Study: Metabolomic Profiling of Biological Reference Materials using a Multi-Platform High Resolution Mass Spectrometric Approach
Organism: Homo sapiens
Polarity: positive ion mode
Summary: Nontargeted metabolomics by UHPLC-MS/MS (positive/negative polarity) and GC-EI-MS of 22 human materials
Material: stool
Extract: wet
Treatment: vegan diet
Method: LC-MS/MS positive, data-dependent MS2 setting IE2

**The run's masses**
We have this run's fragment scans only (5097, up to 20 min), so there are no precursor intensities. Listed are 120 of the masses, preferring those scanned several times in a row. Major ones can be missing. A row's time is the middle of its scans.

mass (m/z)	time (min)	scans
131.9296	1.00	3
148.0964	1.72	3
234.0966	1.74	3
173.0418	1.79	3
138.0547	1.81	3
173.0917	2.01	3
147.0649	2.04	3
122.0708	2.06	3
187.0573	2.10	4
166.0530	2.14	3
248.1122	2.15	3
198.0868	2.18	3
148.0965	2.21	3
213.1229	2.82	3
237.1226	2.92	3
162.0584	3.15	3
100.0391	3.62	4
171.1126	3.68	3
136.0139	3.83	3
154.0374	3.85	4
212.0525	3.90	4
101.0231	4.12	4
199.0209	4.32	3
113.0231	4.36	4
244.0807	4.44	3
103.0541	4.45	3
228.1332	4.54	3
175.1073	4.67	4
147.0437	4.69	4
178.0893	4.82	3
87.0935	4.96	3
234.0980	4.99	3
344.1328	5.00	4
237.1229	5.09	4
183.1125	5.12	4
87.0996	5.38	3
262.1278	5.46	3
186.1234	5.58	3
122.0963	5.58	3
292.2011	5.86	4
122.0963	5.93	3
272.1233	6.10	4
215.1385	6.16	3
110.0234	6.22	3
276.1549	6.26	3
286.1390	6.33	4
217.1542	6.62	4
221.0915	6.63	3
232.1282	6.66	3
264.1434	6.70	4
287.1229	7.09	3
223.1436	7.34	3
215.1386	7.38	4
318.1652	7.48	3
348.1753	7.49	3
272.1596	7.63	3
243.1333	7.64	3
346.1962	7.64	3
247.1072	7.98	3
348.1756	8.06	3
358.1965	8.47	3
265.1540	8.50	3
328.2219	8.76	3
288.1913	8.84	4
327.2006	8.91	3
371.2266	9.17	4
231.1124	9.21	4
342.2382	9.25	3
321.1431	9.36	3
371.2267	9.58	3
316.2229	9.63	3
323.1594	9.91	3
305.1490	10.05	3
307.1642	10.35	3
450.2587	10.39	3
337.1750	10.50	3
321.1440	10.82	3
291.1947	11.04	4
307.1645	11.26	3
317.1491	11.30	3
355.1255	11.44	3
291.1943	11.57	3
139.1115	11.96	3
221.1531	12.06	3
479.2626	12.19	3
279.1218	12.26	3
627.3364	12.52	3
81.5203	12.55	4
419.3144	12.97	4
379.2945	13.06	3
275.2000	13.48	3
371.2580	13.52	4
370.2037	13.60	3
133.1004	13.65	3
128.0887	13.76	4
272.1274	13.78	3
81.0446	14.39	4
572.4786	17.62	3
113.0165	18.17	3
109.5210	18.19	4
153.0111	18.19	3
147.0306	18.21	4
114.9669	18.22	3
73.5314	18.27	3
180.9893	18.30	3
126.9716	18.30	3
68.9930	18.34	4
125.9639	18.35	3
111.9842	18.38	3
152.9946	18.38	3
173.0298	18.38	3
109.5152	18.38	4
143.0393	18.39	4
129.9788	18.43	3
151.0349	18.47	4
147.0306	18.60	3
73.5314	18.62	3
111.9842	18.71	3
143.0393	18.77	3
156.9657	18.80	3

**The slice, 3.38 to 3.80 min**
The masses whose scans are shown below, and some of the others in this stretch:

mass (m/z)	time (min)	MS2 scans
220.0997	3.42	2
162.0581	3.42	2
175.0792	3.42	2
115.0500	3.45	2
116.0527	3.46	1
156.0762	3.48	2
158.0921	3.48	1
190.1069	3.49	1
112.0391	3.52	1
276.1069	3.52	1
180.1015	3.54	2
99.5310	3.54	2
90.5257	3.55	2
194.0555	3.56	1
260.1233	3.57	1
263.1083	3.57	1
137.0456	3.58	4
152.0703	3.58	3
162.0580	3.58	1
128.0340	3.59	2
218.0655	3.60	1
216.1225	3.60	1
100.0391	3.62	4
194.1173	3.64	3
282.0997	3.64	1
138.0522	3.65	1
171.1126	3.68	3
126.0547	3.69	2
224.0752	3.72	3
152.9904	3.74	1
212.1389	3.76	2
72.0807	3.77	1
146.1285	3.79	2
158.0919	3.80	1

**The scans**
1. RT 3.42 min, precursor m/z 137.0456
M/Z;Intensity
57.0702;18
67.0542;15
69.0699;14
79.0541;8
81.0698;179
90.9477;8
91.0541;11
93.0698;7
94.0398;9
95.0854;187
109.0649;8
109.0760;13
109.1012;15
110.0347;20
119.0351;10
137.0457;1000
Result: Ion C5H5N4O+, likely [M+H]+ of C5H4N4O; structure open.

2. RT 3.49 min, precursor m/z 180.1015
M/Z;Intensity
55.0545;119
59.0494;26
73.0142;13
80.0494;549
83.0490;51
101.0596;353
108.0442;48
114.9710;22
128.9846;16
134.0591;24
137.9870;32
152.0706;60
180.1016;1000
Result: Likely carboxybutylpyridinium, O=C(O)CCCC[n+]1ccccc1 (C10H14NO2, [M]+). (p = 0.75).
Peak formulas, by exact mass: 180.1016 C10H14NO2+ (precursor); 152.0706 C8H10NO2+ (C2H4 lost); 134.0591 C8H8NO+ (C2H6O lost); 108.0442 C6H6NO+ (C4H8O lost); 101.0596 C5H9O2+ (C5H5N lost); 83.0490 C5H7O+ (C5H7NO lost); 80.0494 C5H6N+; 59.0494 C3H7O+; 55.0545 C4H7+
Structure candidates for C10H14NO2 [M]+, most likely first: 75% carboxybutylpyridinium, O=C(O)CCCC[n+]1ccccc1; 25% other

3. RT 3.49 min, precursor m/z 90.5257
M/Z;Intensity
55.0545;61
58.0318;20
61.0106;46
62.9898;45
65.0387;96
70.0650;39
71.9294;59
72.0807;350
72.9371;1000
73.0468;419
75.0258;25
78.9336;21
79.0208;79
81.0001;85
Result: Formula: undetermined. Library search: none.

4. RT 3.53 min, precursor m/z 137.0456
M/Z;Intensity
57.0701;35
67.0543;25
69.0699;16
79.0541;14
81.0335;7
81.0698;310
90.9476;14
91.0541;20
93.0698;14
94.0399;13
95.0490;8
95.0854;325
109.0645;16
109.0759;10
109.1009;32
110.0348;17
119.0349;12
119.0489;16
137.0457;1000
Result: Ion C5H5N4O+, likely [M+H]+ of C5H4N4O; structure open.

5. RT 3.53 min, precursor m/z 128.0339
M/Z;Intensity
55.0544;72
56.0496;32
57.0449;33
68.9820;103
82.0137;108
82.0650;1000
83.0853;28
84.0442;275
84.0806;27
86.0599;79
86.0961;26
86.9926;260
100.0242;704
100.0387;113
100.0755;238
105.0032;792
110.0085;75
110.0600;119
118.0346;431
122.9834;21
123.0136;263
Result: Ion formula probably C5H6NO3+. This spectrum alone may not be enough to confirm it. Some main peaks are unassigned, so the spectrum may be mixed.

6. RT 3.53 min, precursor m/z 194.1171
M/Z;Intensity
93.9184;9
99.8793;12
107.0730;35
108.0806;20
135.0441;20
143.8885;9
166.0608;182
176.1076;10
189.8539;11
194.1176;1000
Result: Ion formula probably C11H16NO2+.

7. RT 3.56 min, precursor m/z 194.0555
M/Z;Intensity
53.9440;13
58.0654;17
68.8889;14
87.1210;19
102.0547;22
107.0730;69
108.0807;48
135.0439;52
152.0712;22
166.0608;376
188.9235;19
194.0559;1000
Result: Ion C8H8N3O3+, likely [M+H]+ of C8H7N3O3; structure open. (p = 0.73).
Peak formulas, by exact mass: 194.0559 C8H8N3O3+ (precursor); 166.0608 C7H8N3O2+ (CO lost)
Structure candidates for C8H7N3O3 [M+H]+, most likely first: 13% 5-hydroxy-3,6-dimethylpyrano[4,3-e][1,2,4]triazin-8-one, Cc1nnc2c(=O)oc(C)c(O)c2n1; 4% O=C(O)Cc1ncc2c(n1)NCC2=O; 83% other

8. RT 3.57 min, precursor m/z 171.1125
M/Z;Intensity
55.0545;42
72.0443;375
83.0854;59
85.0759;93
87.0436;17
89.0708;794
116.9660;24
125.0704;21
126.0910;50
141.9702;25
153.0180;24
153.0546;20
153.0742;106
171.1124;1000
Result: Ion C8H15N2O2+, likely [M+H]+ of C8H14N2O2; structure open. (p = 0.75).
Peak formulas, by exact mass: 171.1124 C8H15N2O2+ (precursor); 126.0910 C7H12NO+ (CH3NO lost); 89.0708 C3H9N2O+ (C5H6O lost); 85.0759 C4H9N2+ (C4H6O2 lost); 83.0854 C6H11+ (C2H4N2O2 lost); 72.0443 C3H6NO+ (C5H9NO lost); 55.0545 C4H7+

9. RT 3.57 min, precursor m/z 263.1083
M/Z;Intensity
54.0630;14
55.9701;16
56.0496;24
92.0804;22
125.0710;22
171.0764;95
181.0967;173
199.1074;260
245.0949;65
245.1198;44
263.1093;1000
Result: By mass alone: 56.0496 C3H6N+. Formula: undetermined. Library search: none.

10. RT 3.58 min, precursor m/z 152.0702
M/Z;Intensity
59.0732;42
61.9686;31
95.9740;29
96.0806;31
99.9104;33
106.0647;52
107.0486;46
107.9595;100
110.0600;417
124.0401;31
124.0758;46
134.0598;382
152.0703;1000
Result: The ion is C8H10NO2+. This scan alone may not settle the call. (p = 0.98).
Peak formulas, by exact mass: 152.0703 C8H10NO2+ (precursor); 134.0598 C8H8NO+ (H2O lost); 124.0758 C7H10NO+ (CO lost); 124.0401 C6H6NO2+ (C2H4 lost); 110.0600 C6H8NO+ (C2H2O lost); 107.0486 C7H7O+ (CH3NO lost); 106.0647 C7H8N+ (CH2O2 lost); 96.0806 C6H10N+ (C2O2 lost)

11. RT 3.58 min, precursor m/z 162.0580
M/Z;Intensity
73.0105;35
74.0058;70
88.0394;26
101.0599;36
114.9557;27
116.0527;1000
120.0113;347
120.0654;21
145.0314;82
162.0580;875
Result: Tentatively S-allyl-L-cysteine, C=CCSCC(N)C(=O)O (C6H11NO2S, [M+H]+). (p = 0.58).
Peak formulas, by exact mass: 162.0580 C6H12NO2S+ (precursor); 145.0314 C6H9O2S+ (NH3 lost); 120.0113 C3H6NO2S+ (C3H6 lost); 116.0527 C5H10NS+ (CH2O2 lost); 74.0058 C2H4NS+ (C4H8O2 lost)
Structure candidates for C6H11NO2S [M+H]+, most likely first: 58% S-allyl-L-cysteine, C=CCSCC(N)C(=O)O; 5% 6-methylthiomorpholine-3-carboxylic acid, CC1CNC(C(=O)O)CS1; 3% 5-methylthiomorpholine-3-carboxylic acid, CC1CSCC(C(=O)O)N1; 34% other

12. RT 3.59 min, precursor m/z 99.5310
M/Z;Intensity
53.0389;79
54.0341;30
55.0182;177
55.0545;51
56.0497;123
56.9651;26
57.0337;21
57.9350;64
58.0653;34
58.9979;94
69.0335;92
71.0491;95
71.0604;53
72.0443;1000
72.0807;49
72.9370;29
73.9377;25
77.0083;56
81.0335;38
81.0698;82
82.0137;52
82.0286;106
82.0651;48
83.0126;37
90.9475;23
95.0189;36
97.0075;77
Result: Formula: undetermined. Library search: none.

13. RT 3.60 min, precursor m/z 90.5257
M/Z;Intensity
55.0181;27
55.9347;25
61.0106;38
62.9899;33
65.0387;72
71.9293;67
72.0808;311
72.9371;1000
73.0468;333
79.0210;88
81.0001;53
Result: Formula: undetermined. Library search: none.

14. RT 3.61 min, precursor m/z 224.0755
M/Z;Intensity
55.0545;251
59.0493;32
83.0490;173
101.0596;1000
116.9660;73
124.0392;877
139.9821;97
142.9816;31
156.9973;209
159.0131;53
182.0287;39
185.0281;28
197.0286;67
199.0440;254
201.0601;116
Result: By mass alone: 124.0392 C6H6NO2+, 83.0490 C5H7O+, 55.0545 C4H7+. Formula: undetermined. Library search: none.

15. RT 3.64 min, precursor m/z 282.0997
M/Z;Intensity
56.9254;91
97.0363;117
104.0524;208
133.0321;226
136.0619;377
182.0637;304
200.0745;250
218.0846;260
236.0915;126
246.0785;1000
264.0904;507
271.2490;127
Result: Ion C10H20NO6S+, likely [M+H]+ of C10H19NO6S; structure open. (p = 0.93). Class: Carboxylic acids and derivatives.
Peak formulas, by exact mass: 264.0904 C10H18NO5S+ (H2O lost); 246.0785 C10H16NO4S+ (2 H2O lost); 218.0846 C9H16NO3S+ (CH2O2 + H2O lost); 200.0745 C9H14NO2S+; 182.0637 C9H12NOS+; 133.0321 C5H9O2S+; 104.0524 C4H10NS+
Structure candidates for C10H19NO6S [M+H]+, most likely first: 6% CSCCC(NC(=O)C(O)CC(O)CO)C(=O)O (in silico); 5% CSCCC(NCC(=O)C(O)C(O)CO)C(=O)O; 89% other

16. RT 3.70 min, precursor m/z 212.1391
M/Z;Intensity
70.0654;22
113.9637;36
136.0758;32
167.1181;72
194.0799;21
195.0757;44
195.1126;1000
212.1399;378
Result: The ion is C10H18N3O2+. (p = 0.98).
Peak formulas, by exact mass: 212.1399 C10H18N3O2+ (precursor); 195.1126 C10H15N2O2+ (NH3 lost); 167.1181 C9H15N2O+ (CH3NO lost)

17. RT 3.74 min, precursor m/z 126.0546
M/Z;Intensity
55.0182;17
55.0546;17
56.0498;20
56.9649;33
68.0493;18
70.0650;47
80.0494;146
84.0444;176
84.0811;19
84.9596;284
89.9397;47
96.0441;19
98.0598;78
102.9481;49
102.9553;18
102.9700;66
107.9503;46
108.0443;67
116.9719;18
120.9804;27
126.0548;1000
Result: The ion is C6H8NO2+.

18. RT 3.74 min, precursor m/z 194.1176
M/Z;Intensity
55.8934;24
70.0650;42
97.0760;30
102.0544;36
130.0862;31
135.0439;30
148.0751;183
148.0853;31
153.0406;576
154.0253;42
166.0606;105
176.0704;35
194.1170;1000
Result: Ion formula probably C11H16NO2+.

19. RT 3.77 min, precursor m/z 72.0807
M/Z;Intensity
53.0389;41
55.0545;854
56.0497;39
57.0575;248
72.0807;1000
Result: The ion is C4H10N+. (p = 1.00).
Peak formulas, by exact mass: 72.0807 C4H10N+ (precursor); 56.0497 C3H6N+ (CH4 lost); 55.0545 C4H7+ (NH3 lost)

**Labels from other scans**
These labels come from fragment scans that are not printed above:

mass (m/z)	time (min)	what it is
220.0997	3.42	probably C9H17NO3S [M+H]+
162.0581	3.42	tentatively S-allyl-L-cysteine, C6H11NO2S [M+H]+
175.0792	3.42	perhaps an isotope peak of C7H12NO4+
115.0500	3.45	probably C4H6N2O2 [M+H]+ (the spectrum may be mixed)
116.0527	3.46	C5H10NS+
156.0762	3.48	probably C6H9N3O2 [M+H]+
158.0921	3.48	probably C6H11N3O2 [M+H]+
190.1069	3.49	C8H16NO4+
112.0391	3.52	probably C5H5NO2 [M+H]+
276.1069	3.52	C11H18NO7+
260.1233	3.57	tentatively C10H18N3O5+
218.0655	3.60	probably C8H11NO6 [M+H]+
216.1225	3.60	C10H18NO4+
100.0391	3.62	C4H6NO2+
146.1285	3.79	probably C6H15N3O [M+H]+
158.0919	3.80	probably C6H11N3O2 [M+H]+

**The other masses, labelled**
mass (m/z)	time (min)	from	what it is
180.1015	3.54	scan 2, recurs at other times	likely carboxybutylpyridinium, C10H14NO2 [M]+ (perhaps background, or a peak's tail)
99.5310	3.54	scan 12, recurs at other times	unknown (perhaps background, or a peak's tail)
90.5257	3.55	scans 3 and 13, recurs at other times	unknown (perhaps background, or a peak's tail)
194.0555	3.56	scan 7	probably C8H7N3O3 [M+H]+
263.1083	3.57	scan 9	unknown
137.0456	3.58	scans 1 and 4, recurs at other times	probably C5H4N4O [M+H]+ (perhaps background, or a peak's tail)
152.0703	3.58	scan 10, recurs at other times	probably C8H10NO2+ (perhaps background, or a peak's tail)
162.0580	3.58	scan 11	tentatively S-allyl-L-cysteine, C6H11NO2S [M+H]+
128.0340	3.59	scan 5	tentatively C5H6NO3+ (the spectrum may be mixed)
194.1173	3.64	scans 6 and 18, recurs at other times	tentatively C11H16NO2+ (perhaps background, or a peak's tail)
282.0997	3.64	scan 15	probably C10H19NO6S [M+H]+
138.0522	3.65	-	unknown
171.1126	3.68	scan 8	probably C8H14N2O2 [M+H]+
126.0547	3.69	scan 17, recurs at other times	probably C6H8NO2+ (perhaps background, or a peak's tail)
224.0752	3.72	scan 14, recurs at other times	unknown (perhaps background, or a peak's tail)
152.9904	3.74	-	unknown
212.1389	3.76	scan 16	C10H18N3O2+
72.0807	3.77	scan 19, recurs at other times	C4H10N+ (perhaps background, or a peak's tail)